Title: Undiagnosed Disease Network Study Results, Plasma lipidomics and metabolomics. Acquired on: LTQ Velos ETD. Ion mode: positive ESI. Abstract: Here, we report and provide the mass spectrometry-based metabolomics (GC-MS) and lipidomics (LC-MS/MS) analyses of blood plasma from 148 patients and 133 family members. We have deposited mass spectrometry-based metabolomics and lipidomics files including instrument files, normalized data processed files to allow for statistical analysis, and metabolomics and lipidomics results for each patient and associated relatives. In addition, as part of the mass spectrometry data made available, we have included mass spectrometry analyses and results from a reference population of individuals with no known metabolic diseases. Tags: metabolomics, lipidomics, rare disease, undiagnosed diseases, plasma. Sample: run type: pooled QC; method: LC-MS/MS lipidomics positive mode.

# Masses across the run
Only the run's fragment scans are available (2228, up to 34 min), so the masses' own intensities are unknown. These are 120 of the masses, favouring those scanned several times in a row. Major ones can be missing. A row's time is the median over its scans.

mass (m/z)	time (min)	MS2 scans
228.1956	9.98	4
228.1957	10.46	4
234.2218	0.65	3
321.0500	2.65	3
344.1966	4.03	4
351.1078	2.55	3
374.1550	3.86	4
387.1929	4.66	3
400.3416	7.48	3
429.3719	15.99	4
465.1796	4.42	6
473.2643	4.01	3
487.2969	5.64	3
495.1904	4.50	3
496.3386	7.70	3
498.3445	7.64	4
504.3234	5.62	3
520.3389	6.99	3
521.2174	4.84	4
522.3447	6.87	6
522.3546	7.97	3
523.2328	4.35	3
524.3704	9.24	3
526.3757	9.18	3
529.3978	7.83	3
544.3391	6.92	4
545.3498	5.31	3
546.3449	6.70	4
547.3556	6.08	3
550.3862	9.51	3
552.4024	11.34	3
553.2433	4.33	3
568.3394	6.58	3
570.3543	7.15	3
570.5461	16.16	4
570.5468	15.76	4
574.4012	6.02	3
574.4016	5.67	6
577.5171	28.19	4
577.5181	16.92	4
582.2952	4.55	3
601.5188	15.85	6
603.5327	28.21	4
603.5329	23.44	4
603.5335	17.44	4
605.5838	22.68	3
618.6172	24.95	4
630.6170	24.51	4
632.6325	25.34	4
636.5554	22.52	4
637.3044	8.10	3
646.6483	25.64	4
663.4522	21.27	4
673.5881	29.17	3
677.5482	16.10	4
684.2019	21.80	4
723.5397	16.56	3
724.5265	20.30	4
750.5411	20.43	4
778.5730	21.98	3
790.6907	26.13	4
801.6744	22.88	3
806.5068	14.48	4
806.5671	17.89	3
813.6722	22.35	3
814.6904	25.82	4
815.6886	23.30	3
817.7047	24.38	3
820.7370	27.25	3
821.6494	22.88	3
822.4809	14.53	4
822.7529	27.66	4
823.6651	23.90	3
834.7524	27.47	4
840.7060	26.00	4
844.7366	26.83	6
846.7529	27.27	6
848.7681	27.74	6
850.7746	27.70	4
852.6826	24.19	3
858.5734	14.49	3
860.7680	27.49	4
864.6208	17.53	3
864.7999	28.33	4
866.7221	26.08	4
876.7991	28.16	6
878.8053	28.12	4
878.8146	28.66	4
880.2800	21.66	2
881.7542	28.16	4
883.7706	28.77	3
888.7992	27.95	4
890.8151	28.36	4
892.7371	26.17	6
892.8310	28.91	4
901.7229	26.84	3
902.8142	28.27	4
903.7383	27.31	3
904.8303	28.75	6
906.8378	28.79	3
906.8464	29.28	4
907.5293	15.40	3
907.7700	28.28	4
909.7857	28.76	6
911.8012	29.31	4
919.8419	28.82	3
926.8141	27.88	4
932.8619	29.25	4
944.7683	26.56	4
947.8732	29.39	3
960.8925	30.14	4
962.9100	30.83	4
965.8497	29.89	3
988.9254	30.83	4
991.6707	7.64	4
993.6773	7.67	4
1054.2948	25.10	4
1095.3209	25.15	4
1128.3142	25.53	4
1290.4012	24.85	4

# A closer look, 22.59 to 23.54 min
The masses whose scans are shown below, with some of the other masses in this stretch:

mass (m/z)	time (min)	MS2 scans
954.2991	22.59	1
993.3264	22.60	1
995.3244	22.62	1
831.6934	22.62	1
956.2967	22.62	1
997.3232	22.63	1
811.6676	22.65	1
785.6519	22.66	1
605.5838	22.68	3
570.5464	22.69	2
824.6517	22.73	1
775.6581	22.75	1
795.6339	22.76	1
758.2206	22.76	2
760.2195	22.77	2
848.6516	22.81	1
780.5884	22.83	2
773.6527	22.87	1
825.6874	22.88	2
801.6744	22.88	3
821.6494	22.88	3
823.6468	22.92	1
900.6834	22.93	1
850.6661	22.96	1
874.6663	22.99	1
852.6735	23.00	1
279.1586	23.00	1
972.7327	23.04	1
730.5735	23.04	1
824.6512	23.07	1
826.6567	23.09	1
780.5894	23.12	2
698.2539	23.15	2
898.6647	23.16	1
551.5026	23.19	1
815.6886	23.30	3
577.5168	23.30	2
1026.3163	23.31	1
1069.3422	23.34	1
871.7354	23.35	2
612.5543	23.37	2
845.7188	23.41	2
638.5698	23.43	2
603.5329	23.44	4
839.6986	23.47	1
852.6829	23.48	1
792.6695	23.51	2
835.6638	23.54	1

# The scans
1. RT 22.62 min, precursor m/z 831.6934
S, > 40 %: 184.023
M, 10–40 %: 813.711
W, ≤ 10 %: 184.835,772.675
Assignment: Tentative composition C47H96N2O7P+. This scan alone may not settle the call.

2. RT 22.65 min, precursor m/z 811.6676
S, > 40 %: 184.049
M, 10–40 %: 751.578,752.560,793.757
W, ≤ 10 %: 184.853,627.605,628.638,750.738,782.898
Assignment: Ion C47H92N2O6P+, likely [M+H]+ of C47H91N2O6P; structure open. Estimated probability 0.79. Likely class: Sphingolipids. This scan alone may not settle the call.

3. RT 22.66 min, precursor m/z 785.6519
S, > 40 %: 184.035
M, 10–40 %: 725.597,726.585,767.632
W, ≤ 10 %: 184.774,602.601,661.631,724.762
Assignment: Tentative composition C45H90N2O6P+. Some main peaks are unassigned, so the spectrum may be mixed.

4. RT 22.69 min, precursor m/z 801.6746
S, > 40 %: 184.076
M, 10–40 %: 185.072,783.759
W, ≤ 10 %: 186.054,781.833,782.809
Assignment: A weak lead: SM 41:2;O2, C46H91N2O6P, [M+H]+. The selected precursor is its M+2 isotope peak. Estimated probability 0.56.

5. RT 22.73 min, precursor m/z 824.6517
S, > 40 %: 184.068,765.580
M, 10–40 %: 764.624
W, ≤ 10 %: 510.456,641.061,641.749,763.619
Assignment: Tentative composition C48H91NO7P+. Some main peaks are unassigned, so the spectrum may be mixed.

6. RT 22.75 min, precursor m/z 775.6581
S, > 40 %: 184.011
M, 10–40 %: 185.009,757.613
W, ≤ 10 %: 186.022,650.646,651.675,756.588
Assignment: Tentative composition C44H90N2O6P+. The selected precursor is its M+2 isotope peak.

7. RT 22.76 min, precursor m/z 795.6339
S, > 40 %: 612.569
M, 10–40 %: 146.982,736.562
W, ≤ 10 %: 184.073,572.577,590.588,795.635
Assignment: Ion C44H89N2NaO6P+, likely [M+Na]+ of C44H89N2O6P; structure open. Estimated probability 0.76. Likely class: Sphingolipids.
Fragment ions:
795.635 precursor
736.562 C41H80NNaO6P+ (C3H9N lost)
612.569 C39H75NNaO2+
146.982 C2H5NaO4P+

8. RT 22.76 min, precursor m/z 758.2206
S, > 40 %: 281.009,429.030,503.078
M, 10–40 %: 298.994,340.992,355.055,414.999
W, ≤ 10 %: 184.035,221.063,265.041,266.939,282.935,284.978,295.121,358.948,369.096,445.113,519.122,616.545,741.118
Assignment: Likely siloxane background ion. This scan alone may not settle the call. Estimated probability 0.93.

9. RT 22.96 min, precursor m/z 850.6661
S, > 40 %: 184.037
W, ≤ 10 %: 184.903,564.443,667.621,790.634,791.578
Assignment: A weak lead: PC O-42:5, C50H92NO7P, [M+H]+. Estimated probability 0.59.
Fragment ions:
184.037 C4H11NO5P+

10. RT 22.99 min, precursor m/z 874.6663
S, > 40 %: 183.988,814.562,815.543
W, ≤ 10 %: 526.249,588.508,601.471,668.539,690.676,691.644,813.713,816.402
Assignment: Tentative composition C52H93NO7P+. This scan alone may not settle the call. Some main peaks are unassigned, so the spectrum may be mixed.

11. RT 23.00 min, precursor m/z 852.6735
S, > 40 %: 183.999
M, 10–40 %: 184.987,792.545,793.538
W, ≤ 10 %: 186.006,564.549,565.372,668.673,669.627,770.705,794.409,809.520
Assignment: Tentative composition C50H93NO7P+. The selected precursor is its M+2 isotope peak.

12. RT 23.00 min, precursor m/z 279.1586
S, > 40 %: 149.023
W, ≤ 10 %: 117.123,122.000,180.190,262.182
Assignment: Ion C16H23O4+, likely [M+H]+ of C16H22O4; structure open. Estimated probability 0.77. Likely class: Benzene and substituted derivatives.
Candidates for C16H22O4 [M+H]+, with the chance of each:
Dibutyl phthalate, CCCCOC(=O)c1ccccc1C(=O)OCCCC 0.27
Diisobutyl phthalate, CC(C)COC(=O)c1ccccc1C(=O)OCC(C)C 0.07
Octyl hydrogen phthalate, CCCCCCCCOC(=O)c1ccccc1C(=O)O 0.06
none of these 0.60
Fragment ions:
149.023 C8H5O3+

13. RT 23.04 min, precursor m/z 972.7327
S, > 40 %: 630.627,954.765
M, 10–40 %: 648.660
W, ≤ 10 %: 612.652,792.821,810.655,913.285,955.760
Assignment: Tentative composition C54H102NO13+. This scan alone may not settle the call. Some main peaks are unassigned, so the spectrum may be mixed.

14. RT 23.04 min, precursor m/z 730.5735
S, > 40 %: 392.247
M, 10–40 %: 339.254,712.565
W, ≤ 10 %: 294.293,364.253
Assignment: Tentative composition C41H81NO7P+. Estimated probability 0.84. Likely class: Glycerophospholipids. This scan alone may not settle the call.
Fragment ions:
712.565 C41H79NO6P+ (H2O lost)
392.247 C23H37O3P+•
339.254 C20H35O4+

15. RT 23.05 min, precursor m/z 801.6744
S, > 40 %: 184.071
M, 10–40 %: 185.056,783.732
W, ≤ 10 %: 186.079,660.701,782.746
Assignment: Tentative composition C46H92N2O6P+. The selected precursor is its M+2 isotope peak.

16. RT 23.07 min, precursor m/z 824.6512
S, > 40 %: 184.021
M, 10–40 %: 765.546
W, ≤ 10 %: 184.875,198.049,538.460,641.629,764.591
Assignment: Tentative composition C48H91NO7P+. Some main peaks are unassigned, so the spectrum may be mixed.

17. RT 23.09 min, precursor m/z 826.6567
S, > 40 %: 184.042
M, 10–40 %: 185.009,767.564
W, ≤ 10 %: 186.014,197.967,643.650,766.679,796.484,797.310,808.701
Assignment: Tentative composition C48H91NO7P+. The selected precursor is its M+2 isotope peak.

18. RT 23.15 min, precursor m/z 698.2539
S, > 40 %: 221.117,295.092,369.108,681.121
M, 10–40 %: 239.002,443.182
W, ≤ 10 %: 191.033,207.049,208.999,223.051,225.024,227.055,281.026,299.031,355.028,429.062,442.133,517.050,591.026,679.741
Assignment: Likely siloxane background ion. This scan alone may not settle the call. Estimated probability 0.93.

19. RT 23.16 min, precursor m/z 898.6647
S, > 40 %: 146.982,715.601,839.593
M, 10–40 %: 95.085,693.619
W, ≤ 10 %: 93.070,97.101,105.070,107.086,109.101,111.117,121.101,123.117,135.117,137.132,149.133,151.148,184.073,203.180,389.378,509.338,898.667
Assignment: A weak lead: PC O-44:6, C52H94NO7P, [M+Na]+. Estimated probability 0.66.
Fragment ions:
898.667 precursor
839.593 C49H85NaO7P+ (C3H9N lost)
693.619 C47H81O3+
146.982 C2H5NaO4P+
109.101 C8H13+
97.101 C7H13+
95.085 C7H11+

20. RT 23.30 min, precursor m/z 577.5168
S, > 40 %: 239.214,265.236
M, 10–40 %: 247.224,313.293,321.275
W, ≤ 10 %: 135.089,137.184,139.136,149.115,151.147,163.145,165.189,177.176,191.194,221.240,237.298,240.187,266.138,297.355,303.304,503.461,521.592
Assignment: Ion formula C37H69O4+; adduct and structure open. This scan alone may not settle the call. Some main peaks are unassigned, so the spectrum may be mixed.

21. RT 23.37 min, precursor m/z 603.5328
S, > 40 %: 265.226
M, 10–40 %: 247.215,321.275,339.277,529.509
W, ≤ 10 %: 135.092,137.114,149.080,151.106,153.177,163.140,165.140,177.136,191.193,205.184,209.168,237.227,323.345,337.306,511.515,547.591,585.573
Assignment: Ion formula C39H71O4+; adduct and structure open. This scan alone may not settle the call. Some main peaks are unassigned, so the spectrum may be mixed.

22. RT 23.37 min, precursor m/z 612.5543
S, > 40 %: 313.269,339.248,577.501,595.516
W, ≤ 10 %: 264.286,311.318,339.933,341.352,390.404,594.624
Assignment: Tentative composition C37H74NO5+.

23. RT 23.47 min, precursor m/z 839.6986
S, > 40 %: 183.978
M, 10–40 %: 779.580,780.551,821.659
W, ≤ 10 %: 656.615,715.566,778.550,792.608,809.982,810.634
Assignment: Likely the lipid SM 44:3;O2 (C49H95N2O6P, [M+H]+). This scan alone may not settle the call. Estimated probability 0.74.

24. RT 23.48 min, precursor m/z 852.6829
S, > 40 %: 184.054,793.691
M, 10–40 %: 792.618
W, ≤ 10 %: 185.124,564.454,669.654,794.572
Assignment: Tentative composition C50H95NO7P+. This scan alone may not settle the call. Some main peaks are unassigned, so the spectrum may be mixed.

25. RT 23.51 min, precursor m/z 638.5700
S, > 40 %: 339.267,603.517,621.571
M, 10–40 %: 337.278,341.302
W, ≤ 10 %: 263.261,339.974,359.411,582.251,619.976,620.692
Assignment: Tentative composition C39H76NO5+. Estimated probability 0.85.
Fragment ions:
339.267 C24H35O+
337.278 C24H35N+•

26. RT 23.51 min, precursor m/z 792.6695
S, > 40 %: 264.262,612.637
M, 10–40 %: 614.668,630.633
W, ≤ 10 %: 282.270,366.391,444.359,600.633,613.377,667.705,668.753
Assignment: Tentative composition C48H90NO7+. This scan alone may not settle the call.

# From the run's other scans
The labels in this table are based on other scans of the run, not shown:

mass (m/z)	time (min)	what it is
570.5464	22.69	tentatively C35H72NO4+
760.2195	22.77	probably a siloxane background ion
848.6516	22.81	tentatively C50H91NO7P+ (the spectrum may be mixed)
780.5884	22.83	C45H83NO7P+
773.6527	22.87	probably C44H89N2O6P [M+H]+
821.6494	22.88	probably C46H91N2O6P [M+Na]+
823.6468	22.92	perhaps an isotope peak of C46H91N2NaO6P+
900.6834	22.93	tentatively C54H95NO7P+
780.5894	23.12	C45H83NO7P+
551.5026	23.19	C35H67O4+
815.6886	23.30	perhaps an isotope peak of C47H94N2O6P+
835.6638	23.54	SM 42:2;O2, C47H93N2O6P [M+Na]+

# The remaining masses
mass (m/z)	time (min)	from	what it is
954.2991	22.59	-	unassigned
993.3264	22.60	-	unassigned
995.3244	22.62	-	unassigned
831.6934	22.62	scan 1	tentatively C47H96N2O7P+
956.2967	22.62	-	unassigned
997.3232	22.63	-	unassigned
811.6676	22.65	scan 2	probably C47H91N2O6P [M+H]+
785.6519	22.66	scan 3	tentatively C45H90N2O6P+ (the spectrum may be mixed)
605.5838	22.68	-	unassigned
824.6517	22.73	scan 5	tentatively C48H91NO7P+ (the spectrum may be mixed)
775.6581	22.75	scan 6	perhaps an isotope peak of C44H90N2O6P+
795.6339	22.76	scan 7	probably C44H89N2O6P [M+Na]+
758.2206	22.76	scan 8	probably a siloxane background ion
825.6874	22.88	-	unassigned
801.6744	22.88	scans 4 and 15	perhaps an isotope peak of C46H92N2O6P+
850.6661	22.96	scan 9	tentatively PC O-42:5, C50H92NO7P [M+H]+
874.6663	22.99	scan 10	tentatively C52H93NO7P+ (the spectrum may be mixed)
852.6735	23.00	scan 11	perhaps an isotope peak of C50H93NO7P+
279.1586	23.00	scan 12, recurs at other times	probably C16H22O4 [M+H]+ (perhaps background, or a peak's tail)
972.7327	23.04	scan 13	tentatively C54H102NO13+ (the spectrum may be mixed)
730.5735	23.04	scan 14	tentatively C41H81NO7P+
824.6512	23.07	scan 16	tentatively C48H91NO7P+ (the spectrum may be mixed)
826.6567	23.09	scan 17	perhaps an isotope peak of C48H91NO7P+
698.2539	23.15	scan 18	probably a siloxane background ion
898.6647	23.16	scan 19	tentatively PC O-44:6, C52H94NO7P [M+Na]+
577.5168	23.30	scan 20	probably C37H69O4+ (the spectrum may be mixed)
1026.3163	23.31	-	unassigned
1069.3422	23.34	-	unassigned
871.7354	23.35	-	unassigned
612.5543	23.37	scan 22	tentatively C37H74NO5+
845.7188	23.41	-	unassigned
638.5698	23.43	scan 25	tentatively C39H76NO5+
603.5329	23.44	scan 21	probably C39H71O4+ (the spectrum may be mixed)
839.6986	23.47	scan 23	likely SM 44:3;O2, C49H95N2O6P [M+H]+
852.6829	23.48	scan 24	tentatively C50H95NO7P+ (the spectrum may be mixed)
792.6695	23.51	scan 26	tentatively C48H90NO7+